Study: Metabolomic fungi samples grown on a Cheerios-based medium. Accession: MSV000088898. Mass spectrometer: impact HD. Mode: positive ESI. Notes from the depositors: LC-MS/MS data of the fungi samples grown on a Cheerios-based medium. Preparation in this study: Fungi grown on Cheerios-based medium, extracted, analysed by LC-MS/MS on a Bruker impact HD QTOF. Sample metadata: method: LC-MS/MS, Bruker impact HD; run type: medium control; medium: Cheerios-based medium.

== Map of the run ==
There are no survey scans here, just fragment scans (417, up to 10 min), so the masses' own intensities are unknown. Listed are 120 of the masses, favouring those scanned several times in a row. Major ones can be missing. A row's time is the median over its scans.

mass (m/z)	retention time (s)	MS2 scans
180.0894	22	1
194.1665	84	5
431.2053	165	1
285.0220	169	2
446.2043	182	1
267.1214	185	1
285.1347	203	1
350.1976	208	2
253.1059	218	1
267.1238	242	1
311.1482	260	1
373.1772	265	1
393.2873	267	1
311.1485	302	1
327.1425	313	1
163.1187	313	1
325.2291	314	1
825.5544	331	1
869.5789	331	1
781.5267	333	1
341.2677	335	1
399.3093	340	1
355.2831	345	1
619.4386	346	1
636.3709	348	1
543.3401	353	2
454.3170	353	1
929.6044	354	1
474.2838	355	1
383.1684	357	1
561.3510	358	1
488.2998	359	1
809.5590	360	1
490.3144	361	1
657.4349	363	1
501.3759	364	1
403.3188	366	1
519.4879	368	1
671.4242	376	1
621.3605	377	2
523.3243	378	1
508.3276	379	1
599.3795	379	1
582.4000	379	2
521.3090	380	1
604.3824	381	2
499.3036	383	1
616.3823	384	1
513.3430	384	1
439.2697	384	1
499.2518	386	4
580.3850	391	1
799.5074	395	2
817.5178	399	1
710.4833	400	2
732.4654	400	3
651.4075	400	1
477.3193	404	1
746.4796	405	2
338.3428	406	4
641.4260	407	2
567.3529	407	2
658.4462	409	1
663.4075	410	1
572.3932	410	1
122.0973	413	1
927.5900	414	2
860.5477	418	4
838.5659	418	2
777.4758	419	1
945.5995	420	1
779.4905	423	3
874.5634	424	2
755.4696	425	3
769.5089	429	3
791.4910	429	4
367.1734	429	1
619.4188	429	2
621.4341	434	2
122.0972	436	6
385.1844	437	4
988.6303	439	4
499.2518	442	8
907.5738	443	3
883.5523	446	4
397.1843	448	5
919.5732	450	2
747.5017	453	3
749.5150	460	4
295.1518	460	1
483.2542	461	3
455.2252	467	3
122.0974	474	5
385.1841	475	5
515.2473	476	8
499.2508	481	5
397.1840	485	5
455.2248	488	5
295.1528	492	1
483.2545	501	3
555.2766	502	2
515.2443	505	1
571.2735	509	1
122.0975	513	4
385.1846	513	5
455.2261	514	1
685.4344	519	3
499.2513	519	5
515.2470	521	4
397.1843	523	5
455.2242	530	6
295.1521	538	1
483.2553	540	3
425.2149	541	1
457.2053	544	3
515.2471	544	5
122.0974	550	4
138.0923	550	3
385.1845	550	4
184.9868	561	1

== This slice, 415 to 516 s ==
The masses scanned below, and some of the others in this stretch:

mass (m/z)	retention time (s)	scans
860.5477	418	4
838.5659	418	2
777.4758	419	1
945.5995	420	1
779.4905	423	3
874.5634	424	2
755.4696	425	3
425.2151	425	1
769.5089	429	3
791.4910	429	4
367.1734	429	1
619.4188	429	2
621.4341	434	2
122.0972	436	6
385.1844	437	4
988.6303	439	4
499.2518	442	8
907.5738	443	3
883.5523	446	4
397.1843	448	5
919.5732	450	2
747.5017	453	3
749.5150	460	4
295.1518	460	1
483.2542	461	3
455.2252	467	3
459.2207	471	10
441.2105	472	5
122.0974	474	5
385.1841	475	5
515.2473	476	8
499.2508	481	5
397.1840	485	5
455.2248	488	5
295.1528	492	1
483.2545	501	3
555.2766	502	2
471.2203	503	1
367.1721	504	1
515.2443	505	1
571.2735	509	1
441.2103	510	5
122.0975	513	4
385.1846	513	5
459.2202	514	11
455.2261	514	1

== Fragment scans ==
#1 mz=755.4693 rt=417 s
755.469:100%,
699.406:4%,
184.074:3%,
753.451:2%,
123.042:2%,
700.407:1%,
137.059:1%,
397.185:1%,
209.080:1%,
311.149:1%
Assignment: Mass differences fit C4H8 to 699.406. Ranked ion formulas (unconfirmed): C39H67N2O12+, score 0.09.

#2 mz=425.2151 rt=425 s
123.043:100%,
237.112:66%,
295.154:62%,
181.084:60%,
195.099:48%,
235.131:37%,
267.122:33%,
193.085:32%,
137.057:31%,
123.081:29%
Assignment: Likely formula C20H34O8 ([M+Na]+, ion C20H34NaO8+). Confidence 0.88.
Fragment ions:
- 295.154 C16H23O5+
- 193.085 C11H13O3+
- 123.081 C8H11O+

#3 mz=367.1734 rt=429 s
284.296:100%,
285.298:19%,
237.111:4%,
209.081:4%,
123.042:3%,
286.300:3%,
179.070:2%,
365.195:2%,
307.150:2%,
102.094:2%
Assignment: Best ion formula, uncertain: C19H27O7+. This scan alone may not settle the call. Much of the strong signal is not assigned to this ion.

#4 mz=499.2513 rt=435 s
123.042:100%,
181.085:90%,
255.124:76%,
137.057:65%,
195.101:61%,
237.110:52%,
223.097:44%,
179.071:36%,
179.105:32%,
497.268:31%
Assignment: Ranked ion formulas (unconfirmed): C23H40NaO10+, score 0.13.

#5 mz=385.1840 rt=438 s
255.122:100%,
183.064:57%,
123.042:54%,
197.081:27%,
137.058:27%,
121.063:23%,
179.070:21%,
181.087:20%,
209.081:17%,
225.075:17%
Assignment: Best ion formula, uncertain: C17H30NaO8+. Confidence 0.60.
Fragment ions:
- 181.087 C10H13O3+
- 121.063 C6H10NaO+

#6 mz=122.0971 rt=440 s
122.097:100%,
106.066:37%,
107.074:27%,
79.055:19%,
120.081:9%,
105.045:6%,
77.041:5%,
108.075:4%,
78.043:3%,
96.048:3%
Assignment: Likely formula C8H11N ([M+H]+, ion C8H12N+). This scan alone may not settle the call. Confidence 0.82.
Fragment ions:
- 122.097 precursor
- 106.066 C7H8N+ (loss of CH4)
- 79.055 C6H7+ (loss of C2H5N)
Ranked candidates for C8H11N [M+H]+:
- 2,4,6-Trimethylpyridine, Cc1cc(C)nc(C)c1: 0.17
- 3,5-Xylidine, Cc1cc(C)cc(N)c1: 0.03
- 2,3-Xylidine, Cc1cccc(N)c1C: 0.03
- 2,4-Dimethylaniline, Cc1ccc(N)c(C)c1: 0.03
- not listed: 0.74

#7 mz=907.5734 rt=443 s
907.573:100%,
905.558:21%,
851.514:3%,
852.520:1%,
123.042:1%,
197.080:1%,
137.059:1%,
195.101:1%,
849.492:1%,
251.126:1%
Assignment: Best ion formula, uncertain: C48H84NaO14+. This scan alone may not settle the call.

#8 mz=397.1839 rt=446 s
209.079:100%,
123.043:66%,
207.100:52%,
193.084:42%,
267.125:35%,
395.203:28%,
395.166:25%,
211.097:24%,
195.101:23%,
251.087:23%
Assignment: Likely formula C18H30O8 ([M+Na]+, ion C18H30NaO8+). This scan alone may not settle the call. Confidence 0.84.
Fragment ions:
- 251.087 C11H16NaO5+ (loss of C7H14O3)
- 211.097 C11H15O4+ (loss of C7H15NaO4)
- 207.100 C12H15O3+

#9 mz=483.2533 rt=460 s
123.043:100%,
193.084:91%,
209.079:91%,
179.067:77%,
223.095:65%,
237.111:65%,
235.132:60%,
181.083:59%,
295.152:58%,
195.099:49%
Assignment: Best ion formula, uncertain: C23H40NaO9+. This scan alone may not settle the call. Confidence 0.57.
Fragment ions:
- 181.083 C8H14NaO3+

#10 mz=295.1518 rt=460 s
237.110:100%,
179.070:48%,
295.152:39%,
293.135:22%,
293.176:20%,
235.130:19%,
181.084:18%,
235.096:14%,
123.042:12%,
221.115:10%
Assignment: Best ion formula, uncertain: C14H24NaO5+.

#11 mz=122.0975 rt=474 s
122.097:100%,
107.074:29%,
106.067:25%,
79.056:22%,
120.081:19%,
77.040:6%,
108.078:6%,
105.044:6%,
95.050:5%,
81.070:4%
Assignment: Best ion formula, uncertain: C8H12N+. This scan alone may not settle the call.

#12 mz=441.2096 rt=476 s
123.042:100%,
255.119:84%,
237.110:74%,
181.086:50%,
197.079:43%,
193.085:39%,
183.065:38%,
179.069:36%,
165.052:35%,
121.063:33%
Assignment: Likely formula C20H34O9 ([M+Na]+, ion C20H34NaO9+). This scan alone may not settle the call. Confidence 0.81.
Fragment ions:
- 193.085 C11H13O3+
- 183.065 C9H11O4+
- 181.086 C10H13O3+
- 165.052 C7H10NaO3+

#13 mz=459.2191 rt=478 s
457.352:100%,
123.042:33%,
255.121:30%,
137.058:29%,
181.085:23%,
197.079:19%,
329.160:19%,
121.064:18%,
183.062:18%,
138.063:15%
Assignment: Reads as magnesium adduct ion (MgC16H38N3O8Cl+). Confidence 0.85.

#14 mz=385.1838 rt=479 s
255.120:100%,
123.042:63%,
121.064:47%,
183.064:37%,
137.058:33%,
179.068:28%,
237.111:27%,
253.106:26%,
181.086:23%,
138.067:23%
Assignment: Best ion formula, uncertain: C17H30NaO8+. Confidence 0.60.
Fragment ions:
- 253.106 C11H18NaO5+ (loss of C6H12O3)
- 181.086 C10H13O3+
- 121.064 C8H9O+

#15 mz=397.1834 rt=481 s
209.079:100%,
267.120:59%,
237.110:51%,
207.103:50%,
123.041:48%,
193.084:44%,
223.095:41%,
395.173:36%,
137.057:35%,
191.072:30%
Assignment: Best ion formula, uncertain: C20H29O8+. This scan alone may not settle the call. Confidence 0.68.
Fragment ions:
- 267.120 C14H19O5+ (loss of C6H10O3)
- 223.095 C12H15O4+ (loss of C8H14O4)
- 207.103 C12H15O3+ (loss of C8H14O5)
- 193.084 C11H13O3+

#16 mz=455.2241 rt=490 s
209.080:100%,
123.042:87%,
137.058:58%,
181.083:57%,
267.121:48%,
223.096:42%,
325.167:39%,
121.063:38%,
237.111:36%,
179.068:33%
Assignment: Likely formula C21H36O9 ([M+Na]+, ion C21H36NaO9+). This scan alone may not settle the call. Confidence 0.77.
Fragment ions:
- 223.096 C12H15O4+
- 181.083 C8H14NaO3+

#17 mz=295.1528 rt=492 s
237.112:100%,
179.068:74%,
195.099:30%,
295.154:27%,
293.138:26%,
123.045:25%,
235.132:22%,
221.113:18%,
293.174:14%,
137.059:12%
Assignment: Best ion formula, uncertain: C14H24NaO5+. Confidence 0.80.
Fragment ions:
- 295.154 precursor
- 235.132 C14H19O3+
- 221.113 C11H18NaO3+ (loss of C3H6O2)
Ranked candidates for C14H24O5 [M+Na]+:
- 1,2-bis[(4S)-2,2-dimethyl-1,3-dioxolan-4-yl]but-3-en-2-ol, C=CC(O)(CC1COC(C)(C)O1)C1COC(C)(C)O1: 0.16
- not listed: 0.84

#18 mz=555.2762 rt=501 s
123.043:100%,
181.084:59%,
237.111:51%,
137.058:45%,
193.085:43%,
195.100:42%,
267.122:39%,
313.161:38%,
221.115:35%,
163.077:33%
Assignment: Best ion formula, uncertain: C26H44NaO11+. This scan alone may not settle the call. Confidence 0.60.
Fragment ions:
- 193.085 C11H13O3+

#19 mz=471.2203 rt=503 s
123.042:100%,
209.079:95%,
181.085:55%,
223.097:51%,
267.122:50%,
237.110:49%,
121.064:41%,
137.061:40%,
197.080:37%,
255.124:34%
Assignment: Ranked ion formulas (unconfirmed): C21H36NaO10+, score 0.11.

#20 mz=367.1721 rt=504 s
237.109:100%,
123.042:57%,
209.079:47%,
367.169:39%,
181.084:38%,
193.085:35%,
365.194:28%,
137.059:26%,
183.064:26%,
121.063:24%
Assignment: Best ion formula, uncertain: C17H28NaO7+. The call may need more than this one scan. Confidence 0.70.
Fragment ions:
- 367.169 precursor
- 193.085 C11H13O3+
- 183.064 C9H11O4+ (loss of C8H17NaO3)
- 121.063 C6H10NaO+

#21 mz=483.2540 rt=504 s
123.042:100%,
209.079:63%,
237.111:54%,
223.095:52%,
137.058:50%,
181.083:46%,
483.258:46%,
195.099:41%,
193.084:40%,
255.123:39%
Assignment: Best ion formula, uncertain: C23H40NaO9+. This scan alone may not settle the call. Confidence 0.55.
Fragment ions:
- 483.258 precursor
- 181.083 C8H14NaO3+

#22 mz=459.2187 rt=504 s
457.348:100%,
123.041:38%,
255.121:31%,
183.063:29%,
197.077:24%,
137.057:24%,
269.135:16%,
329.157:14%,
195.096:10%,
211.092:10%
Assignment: Reads as magnesium adduct ion (MgC16H38N3O8Cl+). Confidence 0.85.

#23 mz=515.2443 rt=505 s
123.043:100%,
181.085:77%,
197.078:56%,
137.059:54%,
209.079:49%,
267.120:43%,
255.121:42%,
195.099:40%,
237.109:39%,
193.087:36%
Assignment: Best ion formula, uncertain: C23H40NaO11+. This scan alone may not settle the call. Confidence 0.68.
Fragment ions:
- 193.087 C11H13O3+
- 181.085 C10H13O3+

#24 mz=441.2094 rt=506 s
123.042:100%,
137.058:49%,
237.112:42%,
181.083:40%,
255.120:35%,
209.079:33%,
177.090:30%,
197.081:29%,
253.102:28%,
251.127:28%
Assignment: Best ion formula, uncertain: C20H34NaO9+. This scan alone may not settle the call. Confidence 0.77.
Fragment ions:
- 253.102 C11H18NaO5+ (loss of C9H16O4)
- 181.083 C8H14NaO3+
- 177.090 C11H13O2+

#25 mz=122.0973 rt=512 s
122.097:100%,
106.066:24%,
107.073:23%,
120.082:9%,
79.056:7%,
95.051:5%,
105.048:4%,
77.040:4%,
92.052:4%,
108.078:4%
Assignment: Likely formula C8H11N ([M+H]+, ion C8H12N+). This scan alone may not settle the call. Confidence 0.80.
Fragment ions:
- 122.097 precursor
- 106.066 C7H8N+ (loss of CH4)
- 77.040 C6H5+ (loss of C2H7N)
Ranked candidates for C8H11N [M+H]+:
- 2,4,6-Trimethylpyridine, Cc1cc(C)nc(C)c1: 0.17
- 3,5-Xylidine, Cc1cc(C)cc(N)c1: 0.03
- 2,3-Xylidine, Cc1cccc(N)c1C: 0.03
- 2,4-Dimethylaniline, Cc1ccc(N)c(C)c1: 0.03
- not listed: 0.74

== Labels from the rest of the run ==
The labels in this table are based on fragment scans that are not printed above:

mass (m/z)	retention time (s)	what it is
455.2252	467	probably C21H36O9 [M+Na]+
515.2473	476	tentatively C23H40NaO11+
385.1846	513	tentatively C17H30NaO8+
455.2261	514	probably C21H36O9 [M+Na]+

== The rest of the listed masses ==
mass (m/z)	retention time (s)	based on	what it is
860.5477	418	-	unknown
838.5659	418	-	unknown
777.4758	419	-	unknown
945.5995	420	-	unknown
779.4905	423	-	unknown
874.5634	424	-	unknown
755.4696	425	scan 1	unknown
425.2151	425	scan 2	probably C20H34O8 [M+Na]+
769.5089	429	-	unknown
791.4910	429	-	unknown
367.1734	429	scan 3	tentatively C19H27O7+ (the spectrum may be mixed)
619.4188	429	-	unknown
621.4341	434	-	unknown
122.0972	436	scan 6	probably C8H11N [M+H]+
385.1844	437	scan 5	tentatively C17H30NaO8+
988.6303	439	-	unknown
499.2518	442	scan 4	unknown
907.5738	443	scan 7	tentatively C48H84NaO14+
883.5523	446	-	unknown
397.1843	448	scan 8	probably C18H30O8 [M+Na]+
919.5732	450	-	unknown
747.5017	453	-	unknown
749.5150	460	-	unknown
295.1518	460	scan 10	tentatively C14H24NaO5+
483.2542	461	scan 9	tentatively C23H40NaO9+
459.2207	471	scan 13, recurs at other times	probably a magnesium adduct ion (perhaps background, or a peak's tail)
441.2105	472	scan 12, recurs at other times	probably C20H34O9 [M+Na]+ (perhaps background, or a peak's tail)
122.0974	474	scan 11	tentatively C8H12N+
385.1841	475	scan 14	tentatively C17H30NaO8+
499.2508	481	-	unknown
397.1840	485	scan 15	tentatively C20H29O8+
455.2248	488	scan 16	probably C21H36O9 [M+Na]+
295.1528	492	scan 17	tentatively C14H24NaO5+
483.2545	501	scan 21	tentatively C23H40NaO9+
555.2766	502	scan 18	tentatively C26H44NaO11+
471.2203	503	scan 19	unknown
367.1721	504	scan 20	tentatively C17H28NaO7+
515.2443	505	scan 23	tentatively C23H40NaO11+
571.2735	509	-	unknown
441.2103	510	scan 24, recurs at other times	tentatively C20H34NaO9+ (perhaps background, or a peak's tail)
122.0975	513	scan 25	probably C8H11N [M+H]+
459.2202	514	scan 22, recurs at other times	probably a magnesium adduct ion (perhaps background, or a peak's tail)